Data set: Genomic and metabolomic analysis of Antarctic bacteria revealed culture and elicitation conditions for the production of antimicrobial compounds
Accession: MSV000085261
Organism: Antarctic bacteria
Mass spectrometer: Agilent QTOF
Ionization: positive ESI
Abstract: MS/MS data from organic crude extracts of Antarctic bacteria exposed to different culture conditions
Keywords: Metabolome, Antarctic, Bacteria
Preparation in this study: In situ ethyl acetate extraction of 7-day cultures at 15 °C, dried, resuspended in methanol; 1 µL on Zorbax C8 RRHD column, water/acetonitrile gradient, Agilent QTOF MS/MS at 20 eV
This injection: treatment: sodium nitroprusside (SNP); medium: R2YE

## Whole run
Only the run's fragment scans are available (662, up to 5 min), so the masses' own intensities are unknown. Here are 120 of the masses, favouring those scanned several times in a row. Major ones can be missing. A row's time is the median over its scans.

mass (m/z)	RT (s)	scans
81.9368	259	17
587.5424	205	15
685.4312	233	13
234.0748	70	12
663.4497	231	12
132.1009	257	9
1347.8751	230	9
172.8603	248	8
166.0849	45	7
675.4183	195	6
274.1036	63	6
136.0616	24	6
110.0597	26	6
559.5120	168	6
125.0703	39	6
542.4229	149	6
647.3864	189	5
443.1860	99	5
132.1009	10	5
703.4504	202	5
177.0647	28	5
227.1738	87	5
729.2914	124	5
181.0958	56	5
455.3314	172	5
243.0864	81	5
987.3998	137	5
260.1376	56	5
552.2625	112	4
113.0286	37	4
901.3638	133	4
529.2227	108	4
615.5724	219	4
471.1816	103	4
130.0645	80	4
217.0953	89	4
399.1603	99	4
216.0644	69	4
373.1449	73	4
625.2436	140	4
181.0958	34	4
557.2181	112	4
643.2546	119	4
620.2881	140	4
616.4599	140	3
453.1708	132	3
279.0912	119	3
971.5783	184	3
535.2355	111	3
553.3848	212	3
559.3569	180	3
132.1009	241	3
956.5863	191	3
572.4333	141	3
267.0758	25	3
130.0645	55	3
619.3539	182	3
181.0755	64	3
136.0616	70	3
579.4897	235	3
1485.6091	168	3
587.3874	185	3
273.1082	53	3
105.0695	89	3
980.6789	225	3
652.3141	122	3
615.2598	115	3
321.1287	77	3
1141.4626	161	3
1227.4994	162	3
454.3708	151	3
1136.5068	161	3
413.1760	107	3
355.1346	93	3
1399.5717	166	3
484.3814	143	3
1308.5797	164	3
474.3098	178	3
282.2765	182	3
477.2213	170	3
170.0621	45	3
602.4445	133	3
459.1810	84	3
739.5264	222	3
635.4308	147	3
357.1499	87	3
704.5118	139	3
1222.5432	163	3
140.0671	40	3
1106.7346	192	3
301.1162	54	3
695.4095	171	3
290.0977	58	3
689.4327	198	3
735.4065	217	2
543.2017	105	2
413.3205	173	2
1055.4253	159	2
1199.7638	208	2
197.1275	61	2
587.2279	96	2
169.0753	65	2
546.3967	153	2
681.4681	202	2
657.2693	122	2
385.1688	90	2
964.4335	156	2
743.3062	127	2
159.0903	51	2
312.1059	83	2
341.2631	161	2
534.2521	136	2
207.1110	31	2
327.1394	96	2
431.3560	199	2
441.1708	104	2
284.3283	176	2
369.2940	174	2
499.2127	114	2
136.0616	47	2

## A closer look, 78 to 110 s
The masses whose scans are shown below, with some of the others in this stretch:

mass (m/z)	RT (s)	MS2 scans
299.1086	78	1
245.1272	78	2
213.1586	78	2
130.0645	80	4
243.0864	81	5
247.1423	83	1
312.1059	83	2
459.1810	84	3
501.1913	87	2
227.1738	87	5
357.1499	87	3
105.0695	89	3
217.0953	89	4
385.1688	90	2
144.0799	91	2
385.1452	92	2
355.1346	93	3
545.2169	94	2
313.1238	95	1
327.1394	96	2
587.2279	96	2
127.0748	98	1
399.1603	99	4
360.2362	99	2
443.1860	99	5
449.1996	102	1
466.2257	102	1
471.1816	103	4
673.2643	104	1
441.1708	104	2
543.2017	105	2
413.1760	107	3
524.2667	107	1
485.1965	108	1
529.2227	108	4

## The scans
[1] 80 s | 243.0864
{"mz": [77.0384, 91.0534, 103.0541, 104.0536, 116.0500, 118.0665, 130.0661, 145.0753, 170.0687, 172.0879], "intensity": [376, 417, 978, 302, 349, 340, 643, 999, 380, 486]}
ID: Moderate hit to lumichrome, Cc1cc2nc3[nH]c(=O)[nH]c(=O)c3nc2cc1C; C12H10N4O2 as [M+H]+. The formula is firmer than the structure.
Peaks:
77.0384 C6H5+
91.0534 C7H7+
103.0541 C8H7+
116.0500 C8H6N+
130.0661 C9H8N+
145.0753 C9H9N2+
172.0879 C10H10N3+

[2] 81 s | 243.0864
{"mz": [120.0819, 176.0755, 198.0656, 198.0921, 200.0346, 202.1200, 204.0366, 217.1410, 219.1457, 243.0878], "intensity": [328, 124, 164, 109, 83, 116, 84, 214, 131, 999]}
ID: Composition C12H11N4O2+; not identified further. A better scan would help confirm this.

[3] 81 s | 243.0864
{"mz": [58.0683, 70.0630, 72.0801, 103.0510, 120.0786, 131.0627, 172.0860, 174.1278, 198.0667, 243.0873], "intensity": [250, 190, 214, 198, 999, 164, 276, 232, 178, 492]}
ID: Composition C12H11N4O2+; not identified further. A better scan would help confirm this. Much of the strong signal is not assigned to this ion.

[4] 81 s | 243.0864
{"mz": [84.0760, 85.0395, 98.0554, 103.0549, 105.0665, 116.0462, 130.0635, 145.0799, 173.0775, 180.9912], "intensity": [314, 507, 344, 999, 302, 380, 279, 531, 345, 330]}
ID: [M+H]+ of C12H10N4O2; best candidate, uncertain: lumichrome, Cc1cc2nc3[nH]c(=O)[nH]c(=O)c3nc2cc1C. Much of the strong signal is not assigned to this ion.

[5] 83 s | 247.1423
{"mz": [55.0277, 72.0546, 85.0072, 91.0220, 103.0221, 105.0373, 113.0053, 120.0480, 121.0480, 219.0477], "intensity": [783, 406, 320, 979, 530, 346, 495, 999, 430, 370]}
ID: Ion formula probably C14H19N2O2+. A better scan would help confirm this. Much of the strong signal is not assigned to this ion.

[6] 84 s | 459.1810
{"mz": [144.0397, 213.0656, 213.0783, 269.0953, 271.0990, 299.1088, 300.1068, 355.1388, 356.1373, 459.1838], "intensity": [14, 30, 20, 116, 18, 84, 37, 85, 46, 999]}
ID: Likely formula C19H32O11 ([M+Na]+, ion C19H32NaO11+). (p = 0.95). Class: Carboxylic acids and derivatives.
Possible structures for C19H32O11 [M+Na]+ (probability):
CC(O)CC(=O)OC(C)CC(=O)OC(C)CC(=O)OC(C)CC(=O)OCC(O)CO (39%)
other (61%)

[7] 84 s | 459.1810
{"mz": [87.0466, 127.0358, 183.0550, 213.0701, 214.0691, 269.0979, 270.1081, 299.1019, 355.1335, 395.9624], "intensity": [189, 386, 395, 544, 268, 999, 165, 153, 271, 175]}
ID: Likely formula C19H32O11 ([M+Na]+, ion C19H32NaO11+). (p = 0.92). Class: Carboxylic acids and derivatives. A better scan would help confirm this.
Peaks:
127.0358 C4H8NaO3+
213.0701 C17H9+
269.0979 C11H18NaO6+
355.1335 C15H24NaO8+
Possible structures for C19H32O11 [M+Na]+ (probability):
CC(O)CC(=O)OC(C)CC(=O)OC(C)CC(=O)OC(C)CC(=O)OCC(O)CO (35%)
other (65%)

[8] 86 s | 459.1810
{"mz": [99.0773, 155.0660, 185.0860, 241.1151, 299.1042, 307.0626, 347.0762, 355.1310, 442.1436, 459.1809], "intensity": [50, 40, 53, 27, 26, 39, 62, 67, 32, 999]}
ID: Composition C19H32NaO11+; not identified further. A better scan would help confirm this.

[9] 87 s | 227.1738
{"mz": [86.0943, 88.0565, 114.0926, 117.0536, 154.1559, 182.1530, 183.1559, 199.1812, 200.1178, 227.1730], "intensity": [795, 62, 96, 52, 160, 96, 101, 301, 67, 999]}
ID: Composition C12H23N2O2+; not identified further. A better scan would help confirm this.

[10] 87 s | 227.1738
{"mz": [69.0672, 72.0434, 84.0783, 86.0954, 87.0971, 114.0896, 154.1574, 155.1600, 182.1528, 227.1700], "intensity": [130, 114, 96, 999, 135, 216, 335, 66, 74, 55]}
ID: Likely formula C12H22N2O2 ([M+H]+, ion C12H23N2O2+). (p = 0.96). Class: Carboxylic acids and derivatives.
Peaks:
72.0434 C3H6NO+
86.0954 C5H12N+
114.0896 C6H12NO+
154.1574 C10H20N+
182.1528 C11H20NO+
Possible structures for C12H22N2O2 [M+H]+ (probability):
Cyclo(L-leucyl-leucyl), CC(C)CC1NC(=O)C(CC(C)C)NC1=O (51%)
Cyclo-(Leu-Ile), CCC(C)C1N=C(O)C(CC(C)C)N=C1O (4%)
other (45%)

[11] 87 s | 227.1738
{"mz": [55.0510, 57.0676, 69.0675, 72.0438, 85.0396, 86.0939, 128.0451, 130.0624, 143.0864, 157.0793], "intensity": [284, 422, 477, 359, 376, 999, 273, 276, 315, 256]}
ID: Composition C12H23N2O2+; not identified further. A better scan would help confirm this. Much of the strong signal is not assigned to this ion.

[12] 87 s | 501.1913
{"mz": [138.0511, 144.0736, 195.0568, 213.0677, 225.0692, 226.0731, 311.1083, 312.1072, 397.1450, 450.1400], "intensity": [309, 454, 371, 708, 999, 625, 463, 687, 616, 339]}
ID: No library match. No confident formula.

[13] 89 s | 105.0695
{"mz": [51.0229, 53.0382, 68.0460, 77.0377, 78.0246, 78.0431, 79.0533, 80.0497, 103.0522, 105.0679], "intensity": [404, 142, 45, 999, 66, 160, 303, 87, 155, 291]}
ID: Composition C8H9+; not identified further. (p = 1.00).
Peaks:
51.0229 C4H3+
53.0382 C4H5+
77.0377 C6H5+
79.0533 C6H7+
105.0679 precursor

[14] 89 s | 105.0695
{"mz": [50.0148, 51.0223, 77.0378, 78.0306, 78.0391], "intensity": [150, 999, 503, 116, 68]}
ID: Composition C8H9+; not identified further. (p = 1.00).
Peaks:
51.0223 C4H3+
77.0378 C6H5+

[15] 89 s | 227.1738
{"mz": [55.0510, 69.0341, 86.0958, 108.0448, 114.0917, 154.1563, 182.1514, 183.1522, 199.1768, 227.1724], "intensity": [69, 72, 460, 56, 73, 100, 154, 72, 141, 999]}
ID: Ion formula probably C12H23N2O2+. (p = 0.90). Class: Carboxylic acids and derivatives.
Peaks:
69.0341 C4H5O+
86.0958 C5H12N+
108.0448 C6H6NO+
114.0917 C6H12NO+
227.1724 precursor
Possible structures for C12H22N2O2 [M+H]+ (probability):
Cyclo(L-leucyl-leucyl), CC(C)CC1NC(=O)C(CC(C)C)NC1=O (14%)
Crotetamide, CC=CC(=O)N(CC)C(CC)C(=O)N(C)C (10%)
Cyclo-(Leu-Ile), CCC(C)C1N=C(O)C(CC(C)C)N=C1O (6%)
other (70%)

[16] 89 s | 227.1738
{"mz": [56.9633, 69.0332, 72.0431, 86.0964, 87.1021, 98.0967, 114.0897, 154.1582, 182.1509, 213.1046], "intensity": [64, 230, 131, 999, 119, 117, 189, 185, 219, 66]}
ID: Likely formula C12H22N2O2 ([M+H]+, ion C12H23N2O2+). (p = 0.73). Class: Carboxylic acids and derivatives.
Peaks:
69.0332 C4H5O+
72.0431 C3H6NO+
86.0964 C5H12N+
98.0967 C6H12N+
114.0897 C6H12NO+
154.1582 C10H20N+

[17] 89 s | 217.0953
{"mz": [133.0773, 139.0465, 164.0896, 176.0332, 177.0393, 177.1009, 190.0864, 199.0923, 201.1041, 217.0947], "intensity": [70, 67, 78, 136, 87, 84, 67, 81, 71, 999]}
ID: Ion formula probably C12H13N2O2+. A better scan would help confirm this.

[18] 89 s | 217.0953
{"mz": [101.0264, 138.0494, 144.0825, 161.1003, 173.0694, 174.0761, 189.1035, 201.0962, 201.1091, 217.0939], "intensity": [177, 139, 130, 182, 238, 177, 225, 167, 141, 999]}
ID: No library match. No confident formula.

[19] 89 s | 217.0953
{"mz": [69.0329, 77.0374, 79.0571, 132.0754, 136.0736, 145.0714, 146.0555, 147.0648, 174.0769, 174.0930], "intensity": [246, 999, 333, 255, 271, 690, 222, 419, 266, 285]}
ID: Ion formula probably C12H13N2O2+. A better scan would help confirm this. Much of the strong signal is not assigned to this ion.

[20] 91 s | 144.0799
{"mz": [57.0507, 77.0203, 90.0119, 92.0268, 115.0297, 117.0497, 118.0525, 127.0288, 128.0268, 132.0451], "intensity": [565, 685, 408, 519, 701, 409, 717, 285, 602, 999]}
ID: Composition C10H10N+; not identified further. A better scan would help confirm this. Much of the strong signal is not assigned to this ion.

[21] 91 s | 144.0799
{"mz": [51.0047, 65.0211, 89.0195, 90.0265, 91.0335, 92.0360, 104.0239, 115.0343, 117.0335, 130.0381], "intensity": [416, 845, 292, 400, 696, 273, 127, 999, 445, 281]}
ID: Ion formula probably C10H10N+. A better scan would help confirm this. Much of the strong signal is not assigned to this ion.

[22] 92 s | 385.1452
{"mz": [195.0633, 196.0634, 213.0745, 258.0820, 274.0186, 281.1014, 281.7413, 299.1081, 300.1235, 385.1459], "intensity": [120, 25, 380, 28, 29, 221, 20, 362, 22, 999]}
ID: Likely CC(O)CC(=O)OC(C)CC(=O)OC(C)CC(=O)OC(C)CC(=O)O (C16H26O9, [M+Na]+). (p = 0.78). Class: Carboxylic acids and derivatives.
Peaks:
299.1081 C12H20NaO7+
385.1459 precursor
Possible structures for C16H26O9 [M+Na]+ (probability):
CC(O)CC(=O)OC(C)CC(=O)OC(C)CC(=O)OC(C)CC(=O)O (78%)
other (22%)

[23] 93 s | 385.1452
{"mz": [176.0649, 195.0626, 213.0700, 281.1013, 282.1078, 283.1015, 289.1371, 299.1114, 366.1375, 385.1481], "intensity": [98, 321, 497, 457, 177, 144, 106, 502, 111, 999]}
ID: Likely CC(O)CC(=O)OC(C)CC(=O)OC(C)CC(=O)OC(C)CC(=O)O (C16H26O9, [M+Na]+). (p = 0.74). Class: Carboxylic acids and derivatives.
Peaks:
283.1015 C10H19O9+
385.1481 precursor
Possible structures for C16H26O9 [M+Na]+ (probability):
CC(O)CC(=O)OC(C)CC(=O)OC(C)CC(=O)OC(C)CC(=O)O (74%)
other (26%)

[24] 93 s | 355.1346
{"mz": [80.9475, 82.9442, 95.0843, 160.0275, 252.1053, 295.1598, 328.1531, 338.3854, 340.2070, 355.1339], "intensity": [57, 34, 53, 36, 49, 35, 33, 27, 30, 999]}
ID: Composition C15H24NaO8+; not identified further. A better scan would help confirm this.

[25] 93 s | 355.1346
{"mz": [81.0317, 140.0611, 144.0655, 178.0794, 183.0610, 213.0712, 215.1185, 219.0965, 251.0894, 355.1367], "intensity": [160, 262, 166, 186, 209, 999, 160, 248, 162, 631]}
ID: Likely formula C15H24O8 ([M+Na]+, ion C15H24NaO8+). A better scan would help confirm this. (p = 0.90).
Peaks:
183.0610 C7H12NaO4+
213.0712 C8H14NaO5+
219.0965 C11H16NaO3+
355.1367 precursor
Possible structures for C15H24O8 [M+Na]+ (probability):
CC(O)CC(=O)OC(C)CC(=O)OC(C)CC(=O)OC(C)C=O (in silico) (14%)
other (86%)

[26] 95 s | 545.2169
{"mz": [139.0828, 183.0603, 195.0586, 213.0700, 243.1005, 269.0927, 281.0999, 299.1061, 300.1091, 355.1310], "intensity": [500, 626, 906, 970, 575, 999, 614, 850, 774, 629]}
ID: Likely formula C23H38O13 ([M+Na]+, ion C23H38NaO13+). (p = 0.92). Class: Carboxylic acids and derivatives. A better scan would help confirm this.
Peaks:
213.0700 C17H9+

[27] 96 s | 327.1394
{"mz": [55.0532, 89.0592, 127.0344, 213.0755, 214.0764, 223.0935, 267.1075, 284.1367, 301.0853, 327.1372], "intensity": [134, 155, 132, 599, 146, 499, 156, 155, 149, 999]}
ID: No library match. No confident formula. Low-mass fragments fit 89.0592 C4H9O2+, 55.0532 C4H7+. Often a marker: 89.0592 (polyethylene glycol unit); isomers are possible.

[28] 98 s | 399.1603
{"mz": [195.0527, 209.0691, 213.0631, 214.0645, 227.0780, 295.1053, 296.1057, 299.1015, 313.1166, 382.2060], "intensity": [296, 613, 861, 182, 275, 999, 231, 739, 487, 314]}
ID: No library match. No confident formula.

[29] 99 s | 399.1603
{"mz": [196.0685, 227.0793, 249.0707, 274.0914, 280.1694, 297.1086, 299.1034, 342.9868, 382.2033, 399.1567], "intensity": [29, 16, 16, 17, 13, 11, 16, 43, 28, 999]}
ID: Composition C17H28NaO9+; not identified further. A better scan would help confirm this.

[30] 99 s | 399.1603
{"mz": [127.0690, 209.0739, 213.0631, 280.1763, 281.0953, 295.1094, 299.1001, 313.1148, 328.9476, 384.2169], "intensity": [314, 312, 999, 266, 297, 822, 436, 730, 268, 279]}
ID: Composition C17H28NaO9+; not identified further. A better scan would help confirm this. Much of the strong signal is not assigned to this ion.

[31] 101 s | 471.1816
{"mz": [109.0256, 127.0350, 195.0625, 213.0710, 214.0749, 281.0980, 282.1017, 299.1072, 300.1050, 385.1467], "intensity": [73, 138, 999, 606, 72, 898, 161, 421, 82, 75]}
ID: Likely CC(O)CC(=O)OC(C)CC(=O)OC(C)CC(=O)OC(C)CC(=O)OC(C)CC(=O)O (C20H32O11, [M+Na]+). (p = 0.75). Class: Carboxylic acids and derivatives.
Peaks:
109.0256 C4H6NaO2+
127.0350 C4H8NaO3+
195.0625 C8H12NaO4+
281.0980 C12H18NaO6+
299.1072 C12H20NaO7+
Possible structures for C20H32O11 [M+Na]+ (probability):
CC(O)CC(=O)OC(C)CC(=O)OC(C)CC(=O)OC(C)CC(=O)OC(C)CC(=O)O (75%)
other (25%)

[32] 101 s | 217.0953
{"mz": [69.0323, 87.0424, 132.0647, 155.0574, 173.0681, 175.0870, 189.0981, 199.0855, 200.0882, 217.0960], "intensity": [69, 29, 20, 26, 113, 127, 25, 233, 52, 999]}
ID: Ion formula probably C12H13N2O2+. (p = 0.59).
Peaks:
69.0323 C4H5O+
87.0424 C4H7O2+
175.0870 C10H11N2O+
199.0855 C12H11N2O+
217.0960 precursor

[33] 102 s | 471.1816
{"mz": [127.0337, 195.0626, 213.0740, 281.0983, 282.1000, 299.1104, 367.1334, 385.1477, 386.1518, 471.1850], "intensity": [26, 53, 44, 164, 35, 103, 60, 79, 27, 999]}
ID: Likely CC(O)CC(=O)OC(C)CC(=O)OC(C)CC(=O)OC(C)CC(=O)OC(C)CC(=O)O (C20H32O11, [M+Na]+). (p = 0.76). Class: Carboxylic acids and derivatives.
Peaks:
367.1334 C16H24NaO8+
471.1850 precursor
Possible structures for C20H32O11 [M+Na]+ (probability):
CC(O)CC(=O)OC(C)CC(=O)OC(C)CC(=O)OC(C)CC(=O)OC(C)CC(=O)O (76%)
other (24%)

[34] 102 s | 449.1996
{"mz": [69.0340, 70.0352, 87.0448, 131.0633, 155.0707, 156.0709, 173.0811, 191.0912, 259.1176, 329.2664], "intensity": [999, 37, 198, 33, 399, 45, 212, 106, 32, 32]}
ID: Comes out with scan 31, and the two masses fit one molecule, C20H32O11, as [M+Na]+ there and [M+H]+ here. Likely CC(O)CC(=O)OC(C)CC(=O)OC(C)CC(=O)OC(C)CC(=O)OC(C)CC(=O)O (C20H32O11, [M+H]+). (p = 0.75).
Peaks:
69.0340 C4H5O+
87.0448 C4H7O2+
155.0707 C8H11O3+
173.0811 C8H13O4+
191.0912 C8H15O5+
Possible structures for C20H32O11 [M+H]+ (probability):
CC(O)CC(=O)OC(C)CC(=O)OC(C)CC(=O)OC(C)CC(=O)OC(C)CC(=O)O (75%)
other (25%)

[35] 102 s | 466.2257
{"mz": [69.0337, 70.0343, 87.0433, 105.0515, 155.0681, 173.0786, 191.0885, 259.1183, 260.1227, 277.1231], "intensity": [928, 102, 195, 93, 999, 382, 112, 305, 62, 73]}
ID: Comes out with scan 31, and the two masses fit one molecule, C20H32O11, as [M+Na]+ there and [M+NH4]+ here. That would make the ion C20H36NO11+.
Peaks:
69.0337 C4H5O+
87.0433 C4H7O2+
173.0786 C8H13O4+
259.1183 C12H19O6+

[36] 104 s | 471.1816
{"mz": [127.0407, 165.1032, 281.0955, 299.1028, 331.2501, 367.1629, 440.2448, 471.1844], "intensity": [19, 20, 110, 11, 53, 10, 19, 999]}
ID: Composition C20H32NaO11+; not identified further. A better scan would help confirm this.

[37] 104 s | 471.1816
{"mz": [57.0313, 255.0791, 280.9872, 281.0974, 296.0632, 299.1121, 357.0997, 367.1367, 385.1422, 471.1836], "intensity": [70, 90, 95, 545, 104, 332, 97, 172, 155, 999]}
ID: Likely CC(O)CC(=O)OC(C)CC(=O)OC(C)CC(=O)OC(C)CC(=O)OC(C)CC(=O)O (C20H32O11, [M+Na]+). (p = 0.73). Class: Carboxylic acids and derivatives. A better scan would help confirm this.
Peaks:
281.0974 C12H18NaO6+
385.1422 C16H26NaO9+
471.1836 precursor
Possible structures for C20H32O11 [M+Na]+ (probability):
CC(O)CC(=O)OC(C)CC(=O)OC(C)CC(=O)OC(C)CC(=O)OC(C)CC(=O)O (73%)
other (27%)

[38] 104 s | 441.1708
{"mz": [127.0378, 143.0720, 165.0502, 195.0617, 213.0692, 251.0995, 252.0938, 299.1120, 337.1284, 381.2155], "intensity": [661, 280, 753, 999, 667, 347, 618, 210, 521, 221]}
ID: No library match. No confident formula.

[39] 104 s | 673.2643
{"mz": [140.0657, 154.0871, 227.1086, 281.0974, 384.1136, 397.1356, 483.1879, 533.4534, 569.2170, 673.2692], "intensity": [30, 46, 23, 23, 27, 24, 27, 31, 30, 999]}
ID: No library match. No confident formula. Low-mass fragments fit 154.0871 C8H12NO2+.

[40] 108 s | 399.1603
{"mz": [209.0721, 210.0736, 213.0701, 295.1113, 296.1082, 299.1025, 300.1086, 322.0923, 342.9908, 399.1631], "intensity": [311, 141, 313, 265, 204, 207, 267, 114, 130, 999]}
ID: Composition C17H28NaO9+; not identified further. A better scan would help confirm this.

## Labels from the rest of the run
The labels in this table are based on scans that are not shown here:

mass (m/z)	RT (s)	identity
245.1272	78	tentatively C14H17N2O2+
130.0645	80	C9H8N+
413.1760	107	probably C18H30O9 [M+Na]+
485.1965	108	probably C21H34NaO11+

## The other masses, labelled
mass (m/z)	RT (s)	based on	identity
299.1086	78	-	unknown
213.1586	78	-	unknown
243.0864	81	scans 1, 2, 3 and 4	tentatively lumichrome or an isomer, C12H10N4O2 [M+H]+
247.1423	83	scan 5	tentatively C14H19N2O2+ (the spectrum may be mixed)
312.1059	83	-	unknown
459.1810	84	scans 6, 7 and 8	probably C19H32O11 [M+Na]+
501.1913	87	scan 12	unknown
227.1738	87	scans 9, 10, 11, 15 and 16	probably C12H22N2O2 [M+H]+
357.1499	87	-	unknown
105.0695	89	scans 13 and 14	C8H9+
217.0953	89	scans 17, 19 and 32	tentatively C12H13N2O2+
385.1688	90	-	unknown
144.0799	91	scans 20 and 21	probably C10H10N+ (the spectrum may be mixed)
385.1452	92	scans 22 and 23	likely CC(O)CC(=O)OC(C)CC(=O)OC(C)CC(=O)OC(C)CC(=O)O, C16H26O9 [M+Na]+
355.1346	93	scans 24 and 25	probably C15H24O8 [M+Na]+
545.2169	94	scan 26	probably C23H38O13 [M+Na]+
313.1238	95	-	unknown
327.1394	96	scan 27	unknown
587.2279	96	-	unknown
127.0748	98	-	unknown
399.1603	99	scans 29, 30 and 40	probably C17H28NaO9+
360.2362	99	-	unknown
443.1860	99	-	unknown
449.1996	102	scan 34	likely CC(O)CC(=O)OC(C)CC(=O)OC(C)CC(=O)OC(C)CC(=O)OC(C)CC(=O)O, C20H32O11 [M+H]+
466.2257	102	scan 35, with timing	probably [M+NH4]+ of the molecule that gives 449.1996 (C20H32O11)
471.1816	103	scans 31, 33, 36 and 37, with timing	probably [M+Na]+ of the molecule that gives 449.1996 (C20H32O11)
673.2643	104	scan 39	unknown
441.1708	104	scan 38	unknown
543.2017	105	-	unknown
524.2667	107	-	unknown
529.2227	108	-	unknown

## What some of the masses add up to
- At 102 s, 3 masses probably come from one molecule, likely CC(O)CC(=O)OC(C)CC(=O)OC(C)CC(=O)OC(C)CC(=O)OC(C)CC(=O)O (C20H32O11): 449.1996 [M+H]+, 471.1816 [M+Na]+ and 466.2257 [M+NH4]+.